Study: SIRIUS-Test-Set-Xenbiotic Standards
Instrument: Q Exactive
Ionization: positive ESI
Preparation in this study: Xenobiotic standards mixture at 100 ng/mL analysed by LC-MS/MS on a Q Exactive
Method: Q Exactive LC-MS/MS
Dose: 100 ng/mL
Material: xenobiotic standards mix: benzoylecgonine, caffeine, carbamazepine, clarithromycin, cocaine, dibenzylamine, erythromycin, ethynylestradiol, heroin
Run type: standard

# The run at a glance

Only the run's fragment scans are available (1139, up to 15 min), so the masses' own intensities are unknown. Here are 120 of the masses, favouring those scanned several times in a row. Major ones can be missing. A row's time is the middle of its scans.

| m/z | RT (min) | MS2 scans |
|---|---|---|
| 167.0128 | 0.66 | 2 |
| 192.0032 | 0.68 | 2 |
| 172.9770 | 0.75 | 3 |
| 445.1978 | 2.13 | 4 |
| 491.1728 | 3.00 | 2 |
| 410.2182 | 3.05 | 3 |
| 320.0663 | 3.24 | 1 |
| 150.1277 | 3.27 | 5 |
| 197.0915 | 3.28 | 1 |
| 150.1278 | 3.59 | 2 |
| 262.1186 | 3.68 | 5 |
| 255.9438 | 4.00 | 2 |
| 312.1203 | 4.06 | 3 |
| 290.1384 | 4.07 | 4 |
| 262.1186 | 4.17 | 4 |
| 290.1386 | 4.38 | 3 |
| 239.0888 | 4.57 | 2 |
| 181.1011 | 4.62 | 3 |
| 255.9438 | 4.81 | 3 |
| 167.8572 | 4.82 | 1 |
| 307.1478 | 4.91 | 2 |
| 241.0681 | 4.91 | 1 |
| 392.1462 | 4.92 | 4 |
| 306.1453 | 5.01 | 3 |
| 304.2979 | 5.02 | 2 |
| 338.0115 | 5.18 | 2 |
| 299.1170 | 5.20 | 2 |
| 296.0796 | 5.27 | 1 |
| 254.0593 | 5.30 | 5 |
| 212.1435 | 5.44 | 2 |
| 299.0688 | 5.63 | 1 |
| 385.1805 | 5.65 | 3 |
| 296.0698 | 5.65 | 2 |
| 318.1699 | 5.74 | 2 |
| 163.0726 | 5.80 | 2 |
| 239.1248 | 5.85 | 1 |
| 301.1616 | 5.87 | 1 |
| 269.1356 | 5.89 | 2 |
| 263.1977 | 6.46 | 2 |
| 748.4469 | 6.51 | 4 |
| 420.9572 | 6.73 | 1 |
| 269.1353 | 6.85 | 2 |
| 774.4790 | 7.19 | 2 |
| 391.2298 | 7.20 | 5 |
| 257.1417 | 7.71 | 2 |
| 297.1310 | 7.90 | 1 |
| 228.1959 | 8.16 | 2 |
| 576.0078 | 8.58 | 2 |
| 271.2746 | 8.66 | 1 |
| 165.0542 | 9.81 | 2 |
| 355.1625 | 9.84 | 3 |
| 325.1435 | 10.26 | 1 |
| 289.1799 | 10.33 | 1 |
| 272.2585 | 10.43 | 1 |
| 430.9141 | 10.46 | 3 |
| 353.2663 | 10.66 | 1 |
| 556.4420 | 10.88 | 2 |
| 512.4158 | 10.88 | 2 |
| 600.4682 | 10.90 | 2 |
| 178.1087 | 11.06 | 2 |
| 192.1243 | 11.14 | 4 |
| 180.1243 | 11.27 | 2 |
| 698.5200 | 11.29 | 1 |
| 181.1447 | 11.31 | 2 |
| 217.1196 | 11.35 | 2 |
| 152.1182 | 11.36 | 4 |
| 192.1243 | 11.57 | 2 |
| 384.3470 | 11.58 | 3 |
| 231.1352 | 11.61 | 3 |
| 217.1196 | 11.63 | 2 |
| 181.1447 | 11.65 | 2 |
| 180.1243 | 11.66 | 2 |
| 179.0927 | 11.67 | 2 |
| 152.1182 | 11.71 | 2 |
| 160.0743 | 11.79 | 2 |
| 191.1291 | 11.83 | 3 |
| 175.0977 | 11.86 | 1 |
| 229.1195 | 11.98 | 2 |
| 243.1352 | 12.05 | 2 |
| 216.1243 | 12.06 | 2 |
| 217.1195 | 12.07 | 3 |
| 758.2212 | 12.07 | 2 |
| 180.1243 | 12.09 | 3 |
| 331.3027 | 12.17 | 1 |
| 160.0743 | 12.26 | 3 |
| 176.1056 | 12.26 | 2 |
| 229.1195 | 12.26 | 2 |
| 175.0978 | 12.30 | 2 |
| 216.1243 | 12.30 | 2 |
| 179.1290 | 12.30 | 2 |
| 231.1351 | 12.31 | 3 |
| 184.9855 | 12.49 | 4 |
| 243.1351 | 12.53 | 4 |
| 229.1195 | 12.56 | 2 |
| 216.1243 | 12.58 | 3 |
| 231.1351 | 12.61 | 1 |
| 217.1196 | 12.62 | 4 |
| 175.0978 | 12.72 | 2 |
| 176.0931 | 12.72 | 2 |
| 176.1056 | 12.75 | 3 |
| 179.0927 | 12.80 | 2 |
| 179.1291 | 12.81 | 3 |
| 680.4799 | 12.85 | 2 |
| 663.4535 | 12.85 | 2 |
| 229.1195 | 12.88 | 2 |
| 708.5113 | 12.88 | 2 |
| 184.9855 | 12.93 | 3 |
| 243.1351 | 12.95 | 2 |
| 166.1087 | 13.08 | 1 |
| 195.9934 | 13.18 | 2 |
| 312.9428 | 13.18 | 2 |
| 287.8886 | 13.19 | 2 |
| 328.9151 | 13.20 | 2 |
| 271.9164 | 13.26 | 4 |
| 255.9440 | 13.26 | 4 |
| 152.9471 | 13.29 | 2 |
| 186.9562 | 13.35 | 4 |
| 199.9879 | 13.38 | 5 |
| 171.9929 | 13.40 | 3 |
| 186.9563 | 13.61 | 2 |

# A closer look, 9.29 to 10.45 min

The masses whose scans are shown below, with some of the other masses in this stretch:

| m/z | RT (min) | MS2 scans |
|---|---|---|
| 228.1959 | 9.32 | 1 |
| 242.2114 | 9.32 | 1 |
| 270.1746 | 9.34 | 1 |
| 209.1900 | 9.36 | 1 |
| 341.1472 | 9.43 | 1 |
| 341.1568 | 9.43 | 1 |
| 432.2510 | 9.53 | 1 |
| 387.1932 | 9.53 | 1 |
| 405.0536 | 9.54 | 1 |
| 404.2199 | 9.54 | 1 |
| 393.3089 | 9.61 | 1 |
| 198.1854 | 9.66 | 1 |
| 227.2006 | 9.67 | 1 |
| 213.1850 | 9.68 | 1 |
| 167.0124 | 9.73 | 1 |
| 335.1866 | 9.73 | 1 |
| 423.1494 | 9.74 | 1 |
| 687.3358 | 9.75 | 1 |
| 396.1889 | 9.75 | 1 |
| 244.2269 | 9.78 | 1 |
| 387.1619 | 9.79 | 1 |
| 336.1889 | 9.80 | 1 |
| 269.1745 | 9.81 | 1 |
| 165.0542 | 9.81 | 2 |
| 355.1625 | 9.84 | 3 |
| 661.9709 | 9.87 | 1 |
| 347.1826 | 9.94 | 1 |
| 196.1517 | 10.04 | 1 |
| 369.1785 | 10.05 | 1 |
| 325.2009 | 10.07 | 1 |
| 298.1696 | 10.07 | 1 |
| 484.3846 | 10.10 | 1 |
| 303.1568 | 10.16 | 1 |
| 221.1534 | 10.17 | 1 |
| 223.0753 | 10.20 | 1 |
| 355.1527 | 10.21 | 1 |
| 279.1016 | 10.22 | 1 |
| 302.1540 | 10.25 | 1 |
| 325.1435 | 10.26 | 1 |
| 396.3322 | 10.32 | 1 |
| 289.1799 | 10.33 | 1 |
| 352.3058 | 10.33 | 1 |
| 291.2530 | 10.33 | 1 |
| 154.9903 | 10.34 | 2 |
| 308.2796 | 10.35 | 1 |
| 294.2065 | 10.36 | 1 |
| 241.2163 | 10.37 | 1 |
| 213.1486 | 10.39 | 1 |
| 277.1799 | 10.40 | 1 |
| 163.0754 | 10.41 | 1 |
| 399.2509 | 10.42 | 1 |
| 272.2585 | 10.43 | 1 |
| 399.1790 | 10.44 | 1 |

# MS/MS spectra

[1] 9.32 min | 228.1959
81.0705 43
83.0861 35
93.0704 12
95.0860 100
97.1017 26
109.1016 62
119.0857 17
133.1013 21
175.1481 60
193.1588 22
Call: Composition C13H26NO2+; not identified further. Class: Fatty Acyls.

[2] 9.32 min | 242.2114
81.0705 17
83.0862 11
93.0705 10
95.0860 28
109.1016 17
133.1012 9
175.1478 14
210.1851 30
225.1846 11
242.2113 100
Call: Composition C14H28NO2+; not identified further.

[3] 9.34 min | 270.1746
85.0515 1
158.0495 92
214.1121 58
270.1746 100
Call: Ion C12H24N5S+, likely [M+H]+ of C12H23N5S; structure open. Class: Triazines.
Ranked candidates for C12H23N5S [M+H]+: CSc1nc(NC(C)(C)C)nc(NC(C)(C)C)n1 0.48 | something else 0.52

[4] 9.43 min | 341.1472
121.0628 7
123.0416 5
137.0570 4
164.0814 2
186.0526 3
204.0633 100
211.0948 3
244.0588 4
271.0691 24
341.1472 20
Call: [M+Na]+ of C17H22N2O4; a weak lead is CCC(C)(C)c1cc(NC(=O)c2c(OC)cccc2OC)on1 or something close to it. Class: Benzene and substituted derivatives.
Ranked candidates for C17H22N2O4 [M+Na]+: CCC(C)(C)c1cc(NC(=O)c2c(OC)cccc2OC)on1 0.18 | something else 0.82

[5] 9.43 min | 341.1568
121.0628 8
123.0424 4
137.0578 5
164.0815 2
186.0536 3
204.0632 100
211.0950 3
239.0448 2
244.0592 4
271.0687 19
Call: Ranked ion formulas (unconfirmed): C15H26NaO7+, score 0.34. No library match.

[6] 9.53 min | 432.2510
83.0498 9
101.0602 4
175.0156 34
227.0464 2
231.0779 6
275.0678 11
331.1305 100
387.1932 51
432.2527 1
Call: Losses from the precursor: C2H7N to 387.1932. Small ions: 83.0498 C5H7O+. Ranked ion formulas (unconfirmed): C21H39NO6P+, score 0.51. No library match.

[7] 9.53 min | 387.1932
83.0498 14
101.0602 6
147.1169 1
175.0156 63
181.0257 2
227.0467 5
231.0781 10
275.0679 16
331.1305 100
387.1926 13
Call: Losses from the precursor: C4H8 to 331.1305. Tentative composition C21H27N2O5+.

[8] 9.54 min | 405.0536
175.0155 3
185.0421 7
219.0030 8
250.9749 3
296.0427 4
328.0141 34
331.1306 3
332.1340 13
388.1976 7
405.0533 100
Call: Ion C24H18ClS2+, likely [M]+ of C24H18ClS2; structure open. Class: Thioethers.
Ranked candidates for C24H18ClS2 [M]+: Clc1cc([S+](c2ccccc2)c2ccccc2)ccc1Sc1ccccc1 (in silico) 0.05 | Clc1ccc(Sc2ccc([S+](c3ccccc3)c3ccccc3)cc2)cc1 (in silico) 0.04 | Clc1cc(Sc2ccccc2)ccc1[S+](c1ccccc1)c1ccccc1 (in silico) 0.03 | something else 0.88

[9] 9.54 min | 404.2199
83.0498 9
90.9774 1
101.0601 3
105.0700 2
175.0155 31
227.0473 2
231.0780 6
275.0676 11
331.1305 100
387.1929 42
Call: Reads as metal adduct ion.

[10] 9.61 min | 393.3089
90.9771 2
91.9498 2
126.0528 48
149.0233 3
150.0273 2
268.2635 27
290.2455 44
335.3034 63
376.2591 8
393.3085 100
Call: Likely Myristamidopropyl betaine, CCCCCCCCCCCCCC(=O)NCCC[N+](C)(C)CC(=O)[O-] or a close isomer (C21H42N2O3, [M+Na]+). Class: Carboxylic acids and derivatives.

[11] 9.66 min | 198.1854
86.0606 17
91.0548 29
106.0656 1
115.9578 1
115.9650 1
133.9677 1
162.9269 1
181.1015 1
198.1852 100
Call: Tentatively the lipid FA 11:1 amide of methylamine (C12H23NO, [M+H]+).

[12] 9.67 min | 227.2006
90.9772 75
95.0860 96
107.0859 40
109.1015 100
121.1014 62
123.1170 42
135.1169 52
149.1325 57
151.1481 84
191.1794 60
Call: Composition C14H27O2+; not identified further.

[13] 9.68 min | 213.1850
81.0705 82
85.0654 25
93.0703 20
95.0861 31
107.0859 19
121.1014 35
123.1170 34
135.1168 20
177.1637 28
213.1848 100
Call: Ion C13H25O2+, likely [M+H]+ of C13H24O2; structure open.

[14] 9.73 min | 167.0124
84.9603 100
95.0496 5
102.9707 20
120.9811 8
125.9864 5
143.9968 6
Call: Reads as calcium adduct ion (CaC5H7N2O2+).

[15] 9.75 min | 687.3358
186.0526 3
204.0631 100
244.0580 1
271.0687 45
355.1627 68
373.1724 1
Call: Composition C36H48N4NaO8+; not identified further. Class: Benzene and substituted derivatives.

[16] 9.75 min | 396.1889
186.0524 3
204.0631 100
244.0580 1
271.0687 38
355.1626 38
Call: Tentative composition C20H27N3NaO4+.

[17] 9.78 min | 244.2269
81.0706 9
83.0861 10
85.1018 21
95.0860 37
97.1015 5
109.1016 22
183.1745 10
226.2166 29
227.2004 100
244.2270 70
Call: Losses from the precursor: NH3 to 227.2004, H2O to 226.2166. [M+H]+ of C14H29NO2; a weak lead is N-lauroylethanolamine, CCCCCCCCCCCC(=O)NCCO or something close to it. Class: Organonitrogen compounds.

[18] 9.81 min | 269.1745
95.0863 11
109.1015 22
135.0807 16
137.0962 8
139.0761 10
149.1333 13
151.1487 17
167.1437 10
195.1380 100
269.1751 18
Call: Ion C15H25O4+, likely [M+H]+ of C15H24O4; structure open.

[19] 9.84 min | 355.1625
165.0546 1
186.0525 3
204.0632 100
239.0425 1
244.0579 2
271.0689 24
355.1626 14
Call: [M+Na]+ of C18H24N2O4: Isoxaben, CCC(C)(CC)c1cc(NC(=O)c2c(OC)cccc2OC)on1. Class: Benzene and substituted derivatives.
Ranked candidates for C18H24N2O4 [M+Na]+: Isoxaben, CCC(C)(CC)c1cc(NC(=O)c2c(OC)cccc2OC)on1 0.93 | something else 0.07

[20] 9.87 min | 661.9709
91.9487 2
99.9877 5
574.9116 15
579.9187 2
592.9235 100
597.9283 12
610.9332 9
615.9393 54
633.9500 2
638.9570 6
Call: Reads as inorganic or metal-containing ion.

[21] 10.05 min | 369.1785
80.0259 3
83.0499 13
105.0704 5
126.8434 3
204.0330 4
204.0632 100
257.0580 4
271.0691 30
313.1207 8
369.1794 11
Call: Small ions: 83.0499 C5H7O+. No confident formula. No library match.

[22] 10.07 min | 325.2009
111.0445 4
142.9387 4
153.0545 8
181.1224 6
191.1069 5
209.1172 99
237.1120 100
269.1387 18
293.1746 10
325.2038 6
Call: Losses from the precursor: C4H8 to 269.1387. Ion C18H29O5+, likely [M+H]+ of C18H28O5; structure open.

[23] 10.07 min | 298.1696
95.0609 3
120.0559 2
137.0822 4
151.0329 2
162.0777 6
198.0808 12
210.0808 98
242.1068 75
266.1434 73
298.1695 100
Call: Losses from the precursor: CH4O to 266.1434, C4H8 to 242.1068. No confident formula. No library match.

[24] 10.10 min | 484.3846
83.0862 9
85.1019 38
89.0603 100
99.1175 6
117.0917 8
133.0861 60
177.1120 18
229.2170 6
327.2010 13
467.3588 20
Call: Losses from the precursor: NH3 to 467.3588. [M+NH4]+ of C24H50O8; a weak lead is CCCCCCCCCCOCCOCCOCCOCCOCCOCCOCCO or something close to it. Class: Organooxygen compounds.

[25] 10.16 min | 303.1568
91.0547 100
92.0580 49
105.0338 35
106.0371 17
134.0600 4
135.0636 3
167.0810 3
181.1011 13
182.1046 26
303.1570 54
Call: Small ions: 91.0547 C7H7+. No confident formula. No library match.

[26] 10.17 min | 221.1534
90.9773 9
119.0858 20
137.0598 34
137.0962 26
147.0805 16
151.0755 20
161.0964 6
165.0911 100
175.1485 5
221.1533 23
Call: Losses from the precursor: C4H8 to 165.0911. Tentatively 2,6-Di-tert-butyl-1,4-benzoquinone, CC(C)(C)C1=CC(=O)C=C(C(C)(C)C)C1=O (C14H20O2, [M+H]+).
Ranked candidates for C14H20O2 [M+H]+: 2,6-Di-tert-butyl-1,4-benzoquinone, CC(C)(C)C1=CC(=O)C=C(C(C)(C)C)C1=O 0.63 | CC(C)(C)C1=CC(=O)C(C(C)(C)C)=CC1=O 0.07 | 2,2,5,7,8-Pentamethyl-6-chromanol, Cc1c(C)c2c(c(C)c1O)CCC(C)(C)O2 0.06 | 2,6-di(butan-2-yl)cyclohexa-2,5-diene-1,4-dione, CCC(C)C1=CC(=O)C=C(C(C)CC)C1=O 0.04 | something else 0.20

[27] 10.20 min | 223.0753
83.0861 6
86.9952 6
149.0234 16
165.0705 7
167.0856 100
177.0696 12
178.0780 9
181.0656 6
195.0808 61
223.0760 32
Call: Composition C15H11O2+; not identified further.

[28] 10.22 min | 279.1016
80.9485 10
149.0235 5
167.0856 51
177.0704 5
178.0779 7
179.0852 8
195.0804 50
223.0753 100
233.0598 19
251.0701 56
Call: Composition C18H15O3+; not identified further.

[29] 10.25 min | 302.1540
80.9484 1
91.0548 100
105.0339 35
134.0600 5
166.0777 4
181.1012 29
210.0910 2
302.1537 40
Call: Composition C21H20NO+; not identified further. Class: Benzene and substituted derivatives.

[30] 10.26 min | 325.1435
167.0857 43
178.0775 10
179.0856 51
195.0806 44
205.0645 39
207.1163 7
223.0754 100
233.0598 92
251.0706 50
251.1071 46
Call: Ion C20H21O4+, likely [M+H]+ of C20H20O4; structure open.
Ranked candidates for C20H20O4 [M+H]+: diethyl (E)-2,3-diphenylbut-2-enedioate, CCOC(=O)C(=C(C(=O)OCC)c1ccccc1)c1ccccc1 0.34 | something else 0.66

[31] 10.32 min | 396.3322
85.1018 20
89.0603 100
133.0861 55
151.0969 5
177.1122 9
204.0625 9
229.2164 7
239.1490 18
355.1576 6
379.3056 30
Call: Losses from the precursor: NH3 to 379.3056. [M+NH4]+ of C20H42O6; a weak lead is 2-[2-[2-[2-(2-decoxyethoxy)ethoxy]ethoxy]ethoxy]ethanol, CCCCCCCCCCOCCOCCOCCOCCOCCO or something close to it. Class: Organooxygen compounds.

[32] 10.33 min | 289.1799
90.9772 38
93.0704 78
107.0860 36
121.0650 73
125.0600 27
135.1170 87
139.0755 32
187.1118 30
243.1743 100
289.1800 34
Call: Composition C18H25O3+; not identified further.

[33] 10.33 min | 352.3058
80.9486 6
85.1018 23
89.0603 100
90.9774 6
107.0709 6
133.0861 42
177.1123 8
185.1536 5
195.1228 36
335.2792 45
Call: Ion C18H42NO5+, likely [M+NH4]+ of C18H38O5; structure open. Class: Organooxygen compounds.
Ranked candidates for C18H38O5 [M+NH4]+: 2-[2-[2-(2-decoxyethoxy)ethoxy]ethoxy]ethanol, CCCCCCCCCCOCCOCCOCCOCCO 0.37 | 2-[2-[2-[2-(8-methylnonoxy)ethoxy]ethoxy]ethoxy]ethanol, CC(C)CCCCCCCOCCOCCOCCOCCO 0.05 | something else 0.58

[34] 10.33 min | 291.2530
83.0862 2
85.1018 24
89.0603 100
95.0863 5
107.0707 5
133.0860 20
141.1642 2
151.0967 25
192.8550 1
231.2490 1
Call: Composition C16H35O4+; not identified further. Class: Organooxygen compounds.

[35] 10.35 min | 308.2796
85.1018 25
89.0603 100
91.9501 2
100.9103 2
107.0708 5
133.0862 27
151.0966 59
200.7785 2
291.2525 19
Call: [M+NH4]+ of C16H34O4; a weak lead is 2-[2-(2-decoxyethoxy)ethoxy]ethanol, CCCCCCCCCCOCCOCCOCCO or something close to it. Class: Organooxygen compounds.

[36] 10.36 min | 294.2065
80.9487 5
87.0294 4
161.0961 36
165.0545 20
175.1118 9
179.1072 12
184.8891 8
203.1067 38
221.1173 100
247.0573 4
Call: Composition C17H28NO3+; not identified further.

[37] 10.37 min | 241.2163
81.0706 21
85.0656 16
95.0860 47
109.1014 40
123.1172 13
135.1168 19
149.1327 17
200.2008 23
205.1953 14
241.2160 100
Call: Losses from the precursor: 2 H2O to 205.1953. Ion C15H29O2+, likely [M+H]+ of C15H28O2; structure open.

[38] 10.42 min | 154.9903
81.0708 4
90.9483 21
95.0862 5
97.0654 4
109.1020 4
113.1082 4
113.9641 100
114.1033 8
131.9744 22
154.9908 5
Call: Reads as iron adduct ion (FeC4H7N2O+).

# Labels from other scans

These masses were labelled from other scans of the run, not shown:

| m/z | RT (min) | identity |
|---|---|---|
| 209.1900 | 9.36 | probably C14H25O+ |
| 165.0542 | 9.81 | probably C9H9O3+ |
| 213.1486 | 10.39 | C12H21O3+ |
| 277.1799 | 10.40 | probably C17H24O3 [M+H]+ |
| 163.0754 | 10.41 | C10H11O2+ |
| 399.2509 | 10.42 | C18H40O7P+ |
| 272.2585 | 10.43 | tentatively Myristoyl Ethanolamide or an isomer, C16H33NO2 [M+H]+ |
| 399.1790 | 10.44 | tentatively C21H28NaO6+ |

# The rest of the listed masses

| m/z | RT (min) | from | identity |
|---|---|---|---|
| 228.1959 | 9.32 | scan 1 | C13H26NO2+ |
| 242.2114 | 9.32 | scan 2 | C14H28NO2+ |
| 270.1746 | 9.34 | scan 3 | probably C12H23N5S [M+H]+ |
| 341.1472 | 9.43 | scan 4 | tentatively CCC(C)(C)c1cc(NC(=O)c2c(OC)cccc2OC)on1 or an isomer, C17H22N2O4 [M+Na]+ |
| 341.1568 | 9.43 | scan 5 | unknown |
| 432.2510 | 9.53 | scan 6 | unknown |
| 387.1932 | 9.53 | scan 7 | tentatively C21H27N2O5+ |
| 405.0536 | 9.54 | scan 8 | probably C24H18ClS2 [M]+ |
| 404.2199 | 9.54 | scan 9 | probably a metal adduct ion |
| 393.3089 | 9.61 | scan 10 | likely Myristamidopropyl betaine or an isomer, C21H42N2O3 [M+Na]+, usually a lab contaminant |
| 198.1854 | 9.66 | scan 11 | tentatively FA 11:1 amide of methylamine, C12H23NO [M+H]+ |
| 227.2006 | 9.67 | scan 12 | C14H27O2+ |
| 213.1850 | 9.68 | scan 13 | probably C13H24O2 [M+H]+ |
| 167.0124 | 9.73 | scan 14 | probably a calcium adduct ion |
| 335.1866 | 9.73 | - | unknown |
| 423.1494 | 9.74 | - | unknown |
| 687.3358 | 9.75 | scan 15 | C36H48N4NaO8+ |
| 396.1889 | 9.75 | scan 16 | tentatively C20H27N3NaO4+ |
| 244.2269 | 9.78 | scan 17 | tentatively N-lauroylethanolamine or an isomer, C14H29NO2 [M+H]+ |
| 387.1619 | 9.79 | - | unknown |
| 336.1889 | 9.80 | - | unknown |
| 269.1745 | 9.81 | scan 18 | probably C15H24O4 [M+H]+ |
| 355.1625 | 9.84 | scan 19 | Isoxaben, C18H24N2O4 [M+Na]+ |
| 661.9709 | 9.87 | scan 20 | probably an inorganic or metal-containing ion |
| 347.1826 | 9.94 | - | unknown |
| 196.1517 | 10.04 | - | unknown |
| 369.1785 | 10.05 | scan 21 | unknown |
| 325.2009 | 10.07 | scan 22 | probably C18H28O5 [M+H]+ |
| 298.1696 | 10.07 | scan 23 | unknown |
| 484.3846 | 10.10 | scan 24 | tentatively CCCCCCCCCCOCCOCCOCCOCCOCCOCCOCCO or an isomer, C24H50O8 [M+NH4]+, usually a lab contaminant |
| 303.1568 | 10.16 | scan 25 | unknown |
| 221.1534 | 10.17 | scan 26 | tentatively 2,6-Di-tert-butyl-1,4-benzoquinone, C14H20O2 [M+H]+, usually a lab contaminant |
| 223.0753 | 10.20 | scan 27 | C15H11O2+ |
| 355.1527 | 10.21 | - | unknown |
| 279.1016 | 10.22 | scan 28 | C18H15O3+ |
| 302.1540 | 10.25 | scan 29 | C21H20NO+ |
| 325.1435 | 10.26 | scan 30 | probably C20H20O4 [M+H]+ |
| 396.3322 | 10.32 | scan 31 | tentatively 2-[2-[2-[2-(2-decoxyethoxy)ethoxy]ethoxy]ethoxy]ethanol or an isomer, C20H42O6 [M+NH4]+, usually a lab contaminant |
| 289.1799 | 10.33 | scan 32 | C18H25O3+ |
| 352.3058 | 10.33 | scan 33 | probably C18H38O5 [M+NH4]+ |
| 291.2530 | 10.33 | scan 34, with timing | probably [M+H]+ of the molecule that gives 308.2796 (tentatively 2-[2-(2-decoxyethoxy)ethoxy]ethanol or an isomer), usually a lab contaminant |
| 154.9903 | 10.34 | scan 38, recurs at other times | probably an iron adduct ion (perhaps background, or a peak's tail) |
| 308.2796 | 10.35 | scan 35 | tentatively 2-[2-(2-decoxyethoxy)ethoxy]ethanol or an isomer, C16H34O4 [M+NH4]+, usually a lab contaminant |
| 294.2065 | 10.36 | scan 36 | C17H28NO3+ |
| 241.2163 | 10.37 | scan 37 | probably C15H28O2 [M+H]+ |

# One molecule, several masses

- At 10.35 min, 2 masses probably come from one molecule, tentatively 2-[2-(2-decoxyethoxy)ethoxy]ethanol or an isomer (C16H34O4), usually a lab contaminant: 308.2796 [M+NH4]+ and 291.2530 [M+H]+.